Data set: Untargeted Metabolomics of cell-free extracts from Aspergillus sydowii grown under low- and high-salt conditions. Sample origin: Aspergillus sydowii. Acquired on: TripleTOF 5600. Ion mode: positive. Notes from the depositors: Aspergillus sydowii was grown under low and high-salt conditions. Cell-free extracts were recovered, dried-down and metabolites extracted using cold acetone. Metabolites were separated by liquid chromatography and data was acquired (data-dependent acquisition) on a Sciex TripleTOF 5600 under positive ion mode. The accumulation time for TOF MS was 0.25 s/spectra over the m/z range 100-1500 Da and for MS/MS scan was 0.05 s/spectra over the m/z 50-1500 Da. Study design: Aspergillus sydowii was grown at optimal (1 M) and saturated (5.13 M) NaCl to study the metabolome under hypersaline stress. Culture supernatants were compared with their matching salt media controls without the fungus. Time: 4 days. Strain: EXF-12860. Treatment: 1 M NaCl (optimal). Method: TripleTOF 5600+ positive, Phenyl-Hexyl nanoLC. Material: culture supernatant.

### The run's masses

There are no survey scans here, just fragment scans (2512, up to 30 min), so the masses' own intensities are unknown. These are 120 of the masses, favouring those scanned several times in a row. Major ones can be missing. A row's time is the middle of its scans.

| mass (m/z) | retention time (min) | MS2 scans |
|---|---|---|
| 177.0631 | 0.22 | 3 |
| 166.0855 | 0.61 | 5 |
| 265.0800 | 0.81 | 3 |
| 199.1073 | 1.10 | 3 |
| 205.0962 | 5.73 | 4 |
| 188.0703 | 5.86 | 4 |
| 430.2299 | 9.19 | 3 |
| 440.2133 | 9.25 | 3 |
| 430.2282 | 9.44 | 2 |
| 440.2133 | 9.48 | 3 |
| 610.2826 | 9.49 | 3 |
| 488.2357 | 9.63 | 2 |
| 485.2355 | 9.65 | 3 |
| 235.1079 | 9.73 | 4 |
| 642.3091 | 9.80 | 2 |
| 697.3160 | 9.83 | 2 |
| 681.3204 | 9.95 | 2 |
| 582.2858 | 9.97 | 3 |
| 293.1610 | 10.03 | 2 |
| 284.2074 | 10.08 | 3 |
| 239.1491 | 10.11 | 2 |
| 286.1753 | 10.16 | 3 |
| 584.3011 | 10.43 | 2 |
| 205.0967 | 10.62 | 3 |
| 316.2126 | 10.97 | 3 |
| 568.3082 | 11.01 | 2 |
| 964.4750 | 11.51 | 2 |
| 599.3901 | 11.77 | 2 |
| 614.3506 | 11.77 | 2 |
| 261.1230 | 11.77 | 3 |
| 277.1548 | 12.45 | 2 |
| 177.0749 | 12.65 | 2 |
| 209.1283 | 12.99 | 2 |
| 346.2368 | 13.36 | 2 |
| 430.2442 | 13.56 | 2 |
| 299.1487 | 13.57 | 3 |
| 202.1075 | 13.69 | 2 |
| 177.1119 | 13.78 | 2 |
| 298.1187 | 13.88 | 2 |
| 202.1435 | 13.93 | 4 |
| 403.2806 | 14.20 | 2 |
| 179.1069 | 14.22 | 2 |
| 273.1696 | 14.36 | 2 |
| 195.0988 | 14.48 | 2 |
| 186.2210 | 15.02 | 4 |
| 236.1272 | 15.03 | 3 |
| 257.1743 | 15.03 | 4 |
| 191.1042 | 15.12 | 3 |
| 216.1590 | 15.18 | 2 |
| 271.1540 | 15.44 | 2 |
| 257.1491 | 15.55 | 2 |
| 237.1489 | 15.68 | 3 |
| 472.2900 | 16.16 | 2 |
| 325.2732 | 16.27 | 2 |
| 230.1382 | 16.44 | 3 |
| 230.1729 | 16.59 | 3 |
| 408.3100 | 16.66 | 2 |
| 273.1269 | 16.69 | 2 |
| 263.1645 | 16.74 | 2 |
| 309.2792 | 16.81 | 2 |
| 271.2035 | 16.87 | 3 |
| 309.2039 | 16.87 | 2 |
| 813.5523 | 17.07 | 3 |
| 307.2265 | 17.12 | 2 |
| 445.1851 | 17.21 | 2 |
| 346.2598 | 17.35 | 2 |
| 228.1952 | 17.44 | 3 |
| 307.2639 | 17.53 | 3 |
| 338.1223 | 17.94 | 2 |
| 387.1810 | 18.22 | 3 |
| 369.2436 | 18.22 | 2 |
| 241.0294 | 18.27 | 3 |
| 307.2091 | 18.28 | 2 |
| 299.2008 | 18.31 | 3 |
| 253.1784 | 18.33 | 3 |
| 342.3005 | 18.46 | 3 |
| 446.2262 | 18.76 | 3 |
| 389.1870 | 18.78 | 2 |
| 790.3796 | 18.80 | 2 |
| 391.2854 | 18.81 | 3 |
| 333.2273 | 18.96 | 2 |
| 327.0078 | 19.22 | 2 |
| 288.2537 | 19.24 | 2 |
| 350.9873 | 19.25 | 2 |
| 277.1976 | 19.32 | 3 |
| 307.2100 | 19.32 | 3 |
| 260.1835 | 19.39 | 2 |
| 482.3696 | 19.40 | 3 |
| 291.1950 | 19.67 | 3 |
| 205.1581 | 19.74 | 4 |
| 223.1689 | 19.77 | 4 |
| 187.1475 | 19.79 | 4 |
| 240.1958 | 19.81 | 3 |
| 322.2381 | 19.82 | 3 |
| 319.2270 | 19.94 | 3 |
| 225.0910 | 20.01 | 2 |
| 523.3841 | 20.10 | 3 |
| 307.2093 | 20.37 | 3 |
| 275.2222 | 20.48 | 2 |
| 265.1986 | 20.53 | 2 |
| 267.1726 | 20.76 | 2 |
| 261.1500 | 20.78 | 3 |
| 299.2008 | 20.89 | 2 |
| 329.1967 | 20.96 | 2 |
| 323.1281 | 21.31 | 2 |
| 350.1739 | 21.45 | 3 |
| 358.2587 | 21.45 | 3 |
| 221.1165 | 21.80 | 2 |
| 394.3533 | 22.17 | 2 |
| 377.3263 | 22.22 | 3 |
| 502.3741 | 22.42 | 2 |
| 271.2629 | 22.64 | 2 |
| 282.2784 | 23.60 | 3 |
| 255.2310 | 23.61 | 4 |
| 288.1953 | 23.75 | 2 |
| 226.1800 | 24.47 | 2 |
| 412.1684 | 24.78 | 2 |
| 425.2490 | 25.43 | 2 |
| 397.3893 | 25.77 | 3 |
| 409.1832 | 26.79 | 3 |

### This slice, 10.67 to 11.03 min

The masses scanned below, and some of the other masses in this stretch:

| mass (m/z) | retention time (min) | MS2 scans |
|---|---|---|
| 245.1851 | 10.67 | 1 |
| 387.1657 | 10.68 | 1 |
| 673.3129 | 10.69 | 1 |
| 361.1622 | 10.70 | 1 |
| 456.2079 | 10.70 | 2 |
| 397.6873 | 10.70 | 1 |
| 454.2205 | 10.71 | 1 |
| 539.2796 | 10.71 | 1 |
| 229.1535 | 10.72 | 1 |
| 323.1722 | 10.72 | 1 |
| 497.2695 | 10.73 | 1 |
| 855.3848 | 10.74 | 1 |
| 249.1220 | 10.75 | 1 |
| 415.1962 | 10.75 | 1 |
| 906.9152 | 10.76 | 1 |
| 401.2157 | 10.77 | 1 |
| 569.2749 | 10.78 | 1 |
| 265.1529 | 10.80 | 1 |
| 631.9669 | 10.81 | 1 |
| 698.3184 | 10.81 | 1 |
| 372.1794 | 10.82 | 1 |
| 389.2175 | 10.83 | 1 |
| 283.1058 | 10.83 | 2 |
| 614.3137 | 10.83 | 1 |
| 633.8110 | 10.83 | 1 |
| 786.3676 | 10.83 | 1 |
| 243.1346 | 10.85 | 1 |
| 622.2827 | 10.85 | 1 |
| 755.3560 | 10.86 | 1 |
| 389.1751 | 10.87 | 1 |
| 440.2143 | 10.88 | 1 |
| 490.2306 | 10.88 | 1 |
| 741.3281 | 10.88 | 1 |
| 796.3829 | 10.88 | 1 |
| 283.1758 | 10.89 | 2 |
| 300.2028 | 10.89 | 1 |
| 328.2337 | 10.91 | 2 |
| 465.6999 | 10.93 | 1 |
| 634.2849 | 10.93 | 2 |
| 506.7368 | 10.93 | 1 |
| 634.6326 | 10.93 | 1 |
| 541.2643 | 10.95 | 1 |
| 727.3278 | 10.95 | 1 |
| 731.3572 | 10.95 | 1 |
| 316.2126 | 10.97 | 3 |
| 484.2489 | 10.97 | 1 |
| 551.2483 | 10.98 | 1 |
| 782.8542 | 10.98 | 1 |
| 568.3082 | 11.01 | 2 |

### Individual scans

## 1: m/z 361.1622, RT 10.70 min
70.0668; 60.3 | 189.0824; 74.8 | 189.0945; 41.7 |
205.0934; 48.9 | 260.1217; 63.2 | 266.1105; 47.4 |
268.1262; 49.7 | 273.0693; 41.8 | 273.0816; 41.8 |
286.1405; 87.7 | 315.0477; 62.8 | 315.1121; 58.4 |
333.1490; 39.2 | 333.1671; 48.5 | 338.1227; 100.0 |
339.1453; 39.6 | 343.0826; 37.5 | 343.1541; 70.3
Losses from the precursor: H2O to 343.1541, CO to 333.1671. Small ions: 70.0668 C4H8N+. Often a marker: 70.0668 (proline immonium); isomers are possible. No formula scored well. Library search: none.

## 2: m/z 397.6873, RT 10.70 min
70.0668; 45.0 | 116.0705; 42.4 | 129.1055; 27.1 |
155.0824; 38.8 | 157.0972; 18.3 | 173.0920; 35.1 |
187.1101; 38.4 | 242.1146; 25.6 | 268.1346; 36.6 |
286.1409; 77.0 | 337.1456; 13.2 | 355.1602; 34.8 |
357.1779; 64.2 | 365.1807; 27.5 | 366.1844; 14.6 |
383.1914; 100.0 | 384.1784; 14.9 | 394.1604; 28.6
Small ions: 116.0705 C5H10NO2+, 70.0668 C4H8N+. Often a marker: 70.0668 (proline immonium); isomers are possible. No formula scored well. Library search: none.

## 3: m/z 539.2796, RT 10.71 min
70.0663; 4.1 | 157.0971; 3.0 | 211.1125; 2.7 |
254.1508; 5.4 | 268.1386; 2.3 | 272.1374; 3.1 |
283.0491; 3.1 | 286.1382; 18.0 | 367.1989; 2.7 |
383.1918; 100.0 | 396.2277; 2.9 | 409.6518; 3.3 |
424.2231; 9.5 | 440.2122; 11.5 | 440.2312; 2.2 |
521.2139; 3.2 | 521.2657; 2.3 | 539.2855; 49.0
Ranked ion formulas (unconfirmed): C27H43N2O7S+, score 0.09. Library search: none.

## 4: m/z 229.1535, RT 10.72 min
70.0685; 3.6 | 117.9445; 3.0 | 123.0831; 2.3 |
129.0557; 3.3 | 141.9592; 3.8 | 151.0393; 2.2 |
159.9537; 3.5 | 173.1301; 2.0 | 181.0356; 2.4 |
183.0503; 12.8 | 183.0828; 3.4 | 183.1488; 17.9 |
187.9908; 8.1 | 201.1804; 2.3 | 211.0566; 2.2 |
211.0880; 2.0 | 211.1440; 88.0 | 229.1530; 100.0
Best ion formula, uncertain: C11H21N2O3+. Estimated probability 0.59.
Peaks: 229.1530 C11H21N2O3+ precursor; 211.1440 C11H19N2O2+ (H2O lost); 183.1488 C10H19N2O+ (CH2O2 lost)

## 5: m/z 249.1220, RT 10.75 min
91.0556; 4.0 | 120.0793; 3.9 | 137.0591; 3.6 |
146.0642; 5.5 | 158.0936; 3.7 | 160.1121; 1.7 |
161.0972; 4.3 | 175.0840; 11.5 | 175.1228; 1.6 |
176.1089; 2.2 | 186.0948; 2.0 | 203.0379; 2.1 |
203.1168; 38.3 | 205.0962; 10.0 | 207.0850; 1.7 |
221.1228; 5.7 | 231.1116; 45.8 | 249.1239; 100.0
Reads as calcium adduct ion (CaC9H23NO4+). Estimated probability 0.50.

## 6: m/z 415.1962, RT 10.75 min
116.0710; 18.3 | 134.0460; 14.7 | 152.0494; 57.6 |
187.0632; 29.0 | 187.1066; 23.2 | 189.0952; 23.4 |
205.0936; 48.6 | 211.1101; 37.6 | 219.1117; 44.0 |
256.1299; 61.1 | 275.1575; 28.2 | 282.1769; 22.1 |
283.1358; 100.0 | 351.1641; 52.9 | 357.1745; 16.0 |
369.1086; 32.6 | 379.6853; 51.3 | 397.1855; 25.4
Losses from the precursor: H2O to 397.1855. Small ions: 116.0710 C5H10NO2+. No formula scored well. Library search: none.

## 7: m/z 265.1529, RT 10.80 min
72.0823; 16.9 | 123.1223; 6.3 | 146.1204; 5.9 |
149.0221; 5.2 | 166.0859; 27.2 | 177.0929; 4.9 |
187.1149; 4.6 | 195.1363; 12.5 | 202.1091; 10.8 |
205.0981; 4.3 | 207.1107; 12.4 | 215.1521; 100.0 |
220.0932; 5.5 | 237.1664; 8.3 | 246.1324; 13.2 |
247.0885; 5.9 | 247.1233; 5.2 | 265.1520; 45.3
Best ion formula, uncertain: C14H21N2O3+. A better scan would help confirm this.

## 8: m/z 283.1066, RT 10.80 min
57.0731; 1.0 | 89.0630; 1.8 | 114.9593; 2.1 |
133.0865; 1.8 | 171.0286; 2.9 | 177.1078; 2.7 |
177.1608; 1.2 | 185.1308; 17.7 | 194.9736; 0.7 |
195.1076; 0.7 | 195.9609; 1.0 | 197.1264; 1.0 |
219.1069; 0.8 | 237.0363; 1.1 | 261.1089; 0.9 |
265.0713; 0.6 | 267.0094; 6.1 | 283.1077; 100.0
Best ion formula, uncertain: C14H16N2NaO3+. A better scan would help confirm this.

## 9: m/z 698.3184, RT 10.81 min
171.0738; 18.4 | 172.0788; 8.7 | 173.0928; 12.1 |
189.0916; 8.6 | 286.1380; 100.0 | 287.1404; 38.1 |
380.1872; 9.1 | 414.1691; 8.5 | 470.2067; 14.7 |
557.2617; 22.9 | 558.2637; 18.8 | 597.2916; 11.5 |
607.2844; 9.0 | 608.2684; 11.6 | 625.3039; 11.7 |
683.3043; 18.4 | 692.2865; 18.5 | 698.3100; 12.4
No formula scored well. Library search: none.

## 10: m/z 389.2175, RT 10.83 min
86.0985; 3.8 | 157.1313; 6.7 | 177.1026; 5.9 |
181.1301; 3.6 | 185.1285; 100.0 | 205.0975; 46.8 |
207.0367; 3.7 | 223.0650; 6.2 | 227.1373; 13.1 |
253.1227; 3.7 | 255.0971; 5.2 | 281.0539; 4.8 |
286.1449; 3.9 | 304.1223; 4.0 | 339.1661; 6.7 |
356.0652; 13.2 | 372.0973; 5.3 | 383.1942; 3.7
Best ion formula, uncertain: C20H29N4O4+. Estimated probability 0.58.
Peaks: 227.1373 C11H19N2O3+; 205.0975 C11H13N2O2+; 185.1285 C9H17N2O2+; 177.1026 C10H13N2O+

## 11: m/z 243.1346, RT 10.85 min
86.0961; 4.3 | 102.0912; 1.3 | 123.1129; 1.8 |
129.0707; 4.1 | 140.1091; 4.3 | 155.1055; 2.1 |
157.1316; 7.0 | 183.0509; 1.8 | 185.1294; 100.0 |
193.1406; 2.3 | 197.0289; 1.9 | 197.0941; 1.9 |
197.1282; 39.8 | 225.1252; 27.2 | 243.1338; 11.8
Likely formula C11H18N2O4 ([M+H]+, ion C11H19N2O4+). Estimated probability 0.98. Likely class: Carboxylic acids and derivatives.
Peaks: 243.1338 C11H19N2O4+ precursor; 225.1252 C11H17N2O3+ (H2O lost); 197.1282 C10H17N2O2+ (CH2O2 lost); 185.1294 C9H17N2O2+ (C2H2O2 lost); 129.0707 C10H9+; 86.0961 C5H12N+

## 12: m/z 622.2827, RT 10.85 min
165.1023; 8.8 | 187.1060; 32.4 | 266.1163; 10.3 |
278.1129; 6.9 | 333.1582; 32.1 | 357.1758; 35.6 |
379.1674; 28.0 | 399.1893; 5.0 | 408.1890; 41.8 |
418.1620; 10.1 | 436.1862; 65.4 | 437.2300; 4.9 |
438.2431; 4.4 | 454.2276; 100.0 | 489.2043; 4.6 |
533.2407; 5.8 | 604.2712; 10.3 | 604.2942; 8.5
Likely formula C27H39N7O10 ([M+H]+, ion C27H40N7O10+). Estimated probability 0.91. Likely class: Polypeptides.
Peaks: 604.2712 C27H38N7O9+ (H2O lost); 533.2407 C24H33N6O8+ (C3H7NO2 lost); 379.1674 C22H23N2O4+; 165.1023 C9H13N2O+
Candidates for C27H39N7O10 [M+H]+, with the chance of each: 15% CC(NC(=O)C1CCCN1C(=O)CNC(=O)C1CC(O)CN1C(=O)C1CCCN1C(=O)CNC(=O)C1CCC(=O)N1)C(=O)O (in silico); 85% not listed

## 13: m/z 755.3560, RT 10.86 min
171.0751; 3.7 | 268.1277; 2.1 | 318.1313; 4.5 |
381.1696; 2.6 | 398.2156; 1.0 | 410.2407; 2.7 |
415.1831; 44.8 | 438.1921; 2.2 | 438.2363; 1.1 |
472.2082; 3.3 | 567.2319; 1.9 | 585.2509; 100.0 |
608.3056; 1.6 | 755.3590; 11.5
Best ion formula, uncertain: C32H51N8O13+. Estimated probability 0.68.

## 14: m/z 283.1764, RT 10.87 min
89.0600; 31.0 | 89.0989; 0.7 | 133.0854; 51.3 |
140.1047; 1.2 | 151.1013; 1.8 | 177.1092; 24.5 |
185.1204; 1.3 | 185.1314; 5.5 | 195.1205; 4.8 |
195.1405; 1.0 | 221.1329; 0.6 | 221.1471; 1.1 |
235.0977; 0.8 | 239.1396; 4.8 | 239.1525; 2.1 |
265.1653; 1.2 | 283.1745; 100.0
Best ion formula, uncertain: C12H27O7+. A better scan would help confirm this. Estimated probability 0.76.
Peaks: 283.1745 C12H27O7+ precursor; 133.0854 C6H13O3+; 89.0600 C4H9O2+

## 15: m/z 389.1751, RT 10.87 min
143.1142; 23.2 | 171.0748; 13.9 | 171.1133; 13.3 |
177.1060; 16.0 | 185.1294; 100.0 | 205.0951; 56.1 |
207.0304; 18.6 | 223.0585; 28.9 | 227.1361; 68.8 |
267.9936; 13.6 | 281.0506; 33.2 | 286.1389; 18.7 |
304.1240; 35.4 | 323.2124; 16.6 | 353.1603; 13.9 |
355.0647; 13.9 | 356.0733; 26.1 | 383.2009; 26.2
No formula scored well. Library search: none.

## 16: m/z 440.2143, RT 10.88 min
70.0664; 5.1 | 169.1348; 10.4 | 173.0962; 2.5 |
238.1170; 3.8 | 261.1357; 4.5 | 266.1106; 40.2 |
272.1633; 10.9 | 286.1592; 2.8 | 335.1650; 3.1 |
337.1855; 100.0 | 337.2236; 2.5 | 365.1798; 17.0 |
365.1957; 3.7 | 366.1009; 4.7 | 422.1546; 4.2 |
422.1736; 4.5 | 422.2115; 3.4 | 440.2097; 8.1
Likely formula C19H29N5O7 ([M+H]+, ion C19H30N5O7+). Estimated probability 0.85. Likely class: Polypeptides. A better scan would help confirm this.
Peaks: 440.2097 C19H30N5O7+ precursor; 365.1798 C17H25N4O5+ (C2H5NO2 lost); 337.1855 C16H25N4O4+; 266.1106 C7H16N5O6+; 169.1348 C9H17N2O+; 70.0664 C4H8N+
Candidates for C19H29N5O7 [M+H]+, with the chance of each: 18% CC(C)C(NC(=O)C1CCCN1C(=O)CNC(=O)C1CCC(=O)N1)C(=O)NCC(=O)O (in silico); 82% not listed

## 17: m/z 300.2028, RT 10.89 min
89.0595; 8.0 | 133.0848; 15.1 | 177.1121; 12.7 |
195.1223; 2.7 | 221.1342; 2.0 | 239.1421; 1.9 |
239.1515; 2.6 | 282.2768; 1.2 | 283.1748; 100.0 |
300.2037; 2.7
[M+NH4]+ of C12H26O7: Hexaethylene glycol, OCCOCCOCCOCCOCCOCCO. Estimated probability 0.95. Likely class: Organooxygen compounds.
Peaks: 300.2037 C12H30NO7+ precursor; 283.1748 C12H27O7+ (NH3 lost); 133.0848 C6H13O3+ from *CCOCCOCCO; 89.0595 C4H9O2+ from *CCOCCO
Candidates for C12H26O7 [M+NH4]+, with the chance of each: 95% Hexaethylene glycol, OCCOCCOCCOCCOCCOCCO; 5% not listed

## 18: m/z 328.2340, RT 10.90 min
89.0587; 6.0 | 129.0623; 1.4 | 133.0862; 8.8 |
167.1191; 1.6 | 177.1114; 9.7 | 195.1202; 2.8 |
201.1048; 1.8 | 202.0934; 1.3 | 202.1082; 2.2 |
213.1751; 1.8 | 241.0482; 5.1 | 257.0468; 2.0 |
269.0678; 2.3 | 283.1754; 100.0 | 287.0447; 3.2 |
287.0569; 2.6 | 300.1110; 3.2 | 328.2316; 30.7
Losses from the precursor: C2H7N to 283.1754. Small ions: 89.0587 C4H9O2+. No formula scored well. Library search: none.

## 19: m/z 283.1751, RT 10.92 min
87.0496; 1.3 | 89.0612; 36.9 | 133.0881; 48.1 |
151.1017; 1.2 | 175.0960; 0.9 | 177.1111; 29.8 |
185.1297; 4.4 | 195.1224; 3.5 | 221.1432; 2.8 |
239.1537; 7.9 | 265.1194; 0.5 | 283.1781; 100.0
Appears at about the same time as scan 17, and the two masses fit one molecule, C12H26O7, as [M+NH4]+ there and [M+H]+ here. So this ion is probably C12H27O7+.
Peaks: 283.1781 C12H27O7+ precursor; 195.1224 C8H19O5+ (C4H8O2 lost); 177.1111 C8H17O4+; 89.0612 C4H9O2+

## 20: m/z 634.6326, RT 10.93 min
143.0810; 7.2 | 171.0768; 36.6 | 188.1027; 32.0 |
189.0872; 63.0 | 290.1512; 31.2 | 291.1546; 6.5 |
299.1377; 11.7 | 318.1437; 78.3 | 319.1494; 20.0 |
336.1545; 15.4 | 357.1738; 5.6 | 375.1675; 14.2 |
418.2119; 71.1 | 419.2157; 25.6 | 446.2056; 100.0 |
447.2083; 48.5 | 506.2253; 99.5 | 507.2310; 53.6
No formula scored well. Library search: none.

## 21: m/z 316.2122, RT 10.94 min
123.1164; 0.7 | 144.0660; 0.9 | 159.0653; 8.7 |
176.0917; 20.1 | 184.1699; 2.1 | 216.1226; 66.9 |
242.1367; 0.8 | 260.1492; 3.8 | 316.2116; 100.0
Tentatively COC(=O)CCC(=O)OCCN1C(C)(C)CC(O)CC1(C)C (C16H29NO5, [M+H]+). Estimated probability 0.64.
Peaks: 316.2116 C16H30NO5+ precursor; 260.1492 C12H22NO5+ (C4H8 lost); 216.1226 C10H18NO4+; 176.0917 C7H14NO4+; 159.0653 C7H11O4+
Candidates for C16H29NO5 [M+H]+, with the chance of each: 64% COC(=O)CCC(=O)OCCN1C(C)(C)CC(O)CC1(C)C; 6% C=C(CC(=O)OC)OOCCN1C(C)(C)CC(O)CC1(C)C; 3% COC(=O)CCC(=O)OCCN1C(C)(C)CCC(O)C1(C)C; 27% not listed

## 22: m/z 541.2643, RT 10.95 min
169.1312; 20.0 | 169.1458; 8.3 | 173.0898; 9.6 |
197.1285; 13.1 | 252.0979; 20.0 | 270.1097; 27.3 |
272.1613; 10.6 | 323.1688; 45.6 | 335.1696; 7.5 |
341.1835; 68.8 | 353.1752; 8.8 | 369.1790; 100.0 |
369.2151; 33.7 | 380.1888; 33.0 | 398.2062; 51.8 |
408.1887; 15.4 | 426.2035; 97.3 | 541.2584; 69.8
Likely formula C23H36N6O9 ([M+H]+, ion C23H37N6O9+). Estimated probability 0.95. Likely class: Polypeptides.
Peaks: 541.2584 C23H37N6O9+ precursor; 408.1887 C18H26N5O6+; 380.1888 C16H30NO9+; 272.1613 C12H22N3O4+; 270.1097 C11H16N3O5+; 252.0979 C11H14N3O4+; 197.1285 C10H17N2O2+; 169.1458 C8H17N4+

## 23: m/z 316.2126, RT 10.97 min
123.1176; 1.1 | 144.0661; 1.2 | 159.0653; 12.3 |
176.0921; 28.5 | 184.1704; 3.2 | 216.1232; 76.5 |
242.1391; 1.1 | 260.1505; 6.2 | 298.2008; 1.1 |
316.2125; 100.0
Tentatively COC(=O)CCC(=O)OCCN1C(C)(C)CC(O)CC1(C)C (C16H29NO5, [M+H]+). Estimated probability 0.64.
Peaks: 316.2125 C16H30NO5+ precursor; 260.1505 C12H22NO5+ (C4H8 lost); 216.1232 C10H18NO4+; 184.1704 C11H22NO+; 176.0921 C7H14NO4+; 159.0653 C7H11O4+
Candidates for C16H29NO5 [M+H]+, with the chance of each: 64% COC(=O)CCC(=O)OCCN1C(C)(C)CC(O)CC1(C)C; 6% C=C(CC(=O)OC)OOCCN1C(C)(C)CC(O)CC1(C)C; 3% COC(=O)CCC(=O)OCCN1C(C)(C)CCC(O)C1(C)C; 27% not listed

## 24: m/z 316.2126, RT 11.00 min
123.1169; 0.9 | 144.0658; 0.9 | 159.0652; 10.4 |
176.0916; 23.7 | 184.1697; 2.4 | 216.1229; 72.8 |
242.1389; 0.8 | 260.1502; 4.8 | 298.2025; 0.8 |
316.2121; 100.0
Tentatively COC(=O)CCC(=O)OCCN1C(C)(C)CC(O)CC1(C)C (C16H29NO5, [M+H]+). Estimated probability 0.64.
Peaks: 316.2121 C16H30NO5+ precursor; 260.1502 C12H22NO5+ (C4H8 lost); 216.1229 C10H18NO4+; 176.0916 C7H14NO4+; 159.0652 C7H11O4+
Candidates for C16H29NO5 [M+H]+, with the chance of each: 64% COC(=O)CCC(=O)OCCN1C(C)(C)CC(O)CC1(C)C; 6% C=C(CC(=O)OC)OOCCN1C(C)(C)CC(O)CC1(C)C; 3% COC(=O)CCC(=O)OCCN1C(C)(C)CCC(O)C1(C)C; 27% not listed

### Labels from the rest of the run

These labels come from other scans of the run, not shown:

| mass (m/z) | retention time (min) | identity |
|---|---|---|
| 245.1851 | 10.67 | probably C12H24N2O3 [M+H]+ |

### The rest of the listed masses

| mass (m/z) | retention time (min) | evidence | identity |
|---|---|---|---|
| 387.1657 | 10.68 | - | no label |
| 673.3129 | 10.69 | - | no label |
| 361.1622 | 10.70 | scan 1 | no label |
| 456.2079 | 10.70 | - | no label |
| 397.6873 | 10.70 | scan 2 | no label |
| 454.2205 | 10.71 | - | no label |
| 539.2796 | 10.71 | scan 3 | no label |
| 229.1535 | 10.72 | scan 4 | tentatively C11H21N2O3+ |
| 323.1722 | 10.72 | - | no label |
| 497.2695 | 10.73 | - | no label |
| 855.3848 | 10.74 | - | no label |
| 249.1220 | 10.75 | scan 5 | probably a calcium adduct ion |
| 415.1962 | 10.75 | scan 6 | no label |
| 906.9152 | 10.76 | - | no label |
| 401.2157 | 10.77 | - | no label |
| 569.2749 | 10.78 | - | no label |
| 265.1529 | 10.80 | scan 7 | tentatively C14H21N2O3+ |
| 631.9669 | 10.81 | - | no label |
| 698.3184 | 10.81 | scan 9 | no label |
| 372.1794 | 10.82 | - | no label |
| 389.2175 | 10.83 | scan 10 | tentatively C20H29N4O4+ |
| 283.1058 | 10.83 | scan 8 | tentatively C14H16N2NaO3+ |
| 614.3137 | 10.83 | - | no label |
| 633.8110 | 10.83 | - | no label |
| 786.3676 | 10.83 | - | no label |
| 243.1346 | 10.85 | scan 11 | probably C11H18N2O4 [M+H]+ |
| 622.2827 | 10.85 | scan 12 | probably C27H39N7O10 [M+H]+ |
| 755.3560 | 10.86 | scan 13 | tentatively C32H51N8O13+ |
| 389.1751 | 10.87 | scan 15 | no label |
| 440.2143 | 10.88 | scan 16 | probably C19H29N5O7 [M+H]+ |
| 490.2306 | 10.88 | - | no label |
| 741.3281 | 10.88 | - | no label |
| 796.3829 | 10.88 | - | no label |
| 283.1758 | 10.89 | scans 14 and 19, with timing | probably [M+H]+ of the molecule that gives 300.2028 (Hexaethylene glycol), usually a lab contaminant |
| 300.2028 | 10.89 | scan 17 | Hexaethylene glycol, C12H26O7 [M+NH4]+, usually a lab contaminant |
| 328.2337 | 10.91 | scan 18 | no label |
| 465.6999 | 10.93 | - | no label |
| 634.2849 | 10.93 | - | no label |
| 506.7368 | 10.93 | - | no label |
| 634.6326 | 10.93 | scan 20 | no label |
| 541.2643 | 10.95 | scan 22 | probably C23H36N6O9 [M+H]+ |
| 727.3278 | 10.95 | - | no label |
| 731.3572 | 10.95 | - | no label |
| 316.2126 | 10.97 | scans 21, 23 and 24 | tentatively COC(=O)CCC(=O)OCCN1C(C)(C)CC(O)CC1(C)C, C16H29NO5 [M+H]+, usually a lab contaminant |
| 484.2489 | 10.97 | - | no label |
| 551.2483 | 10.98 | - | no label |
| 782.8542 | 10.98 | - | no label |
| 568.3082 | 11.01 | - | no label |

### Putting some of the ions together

- At 10.89 min, 2 masses probably come from one molecule, Hexaethylene glycol (C12H26O7), usually a lab contaminant: 300.2028 [M+NH4]+ and 283.1758 [M+H]+.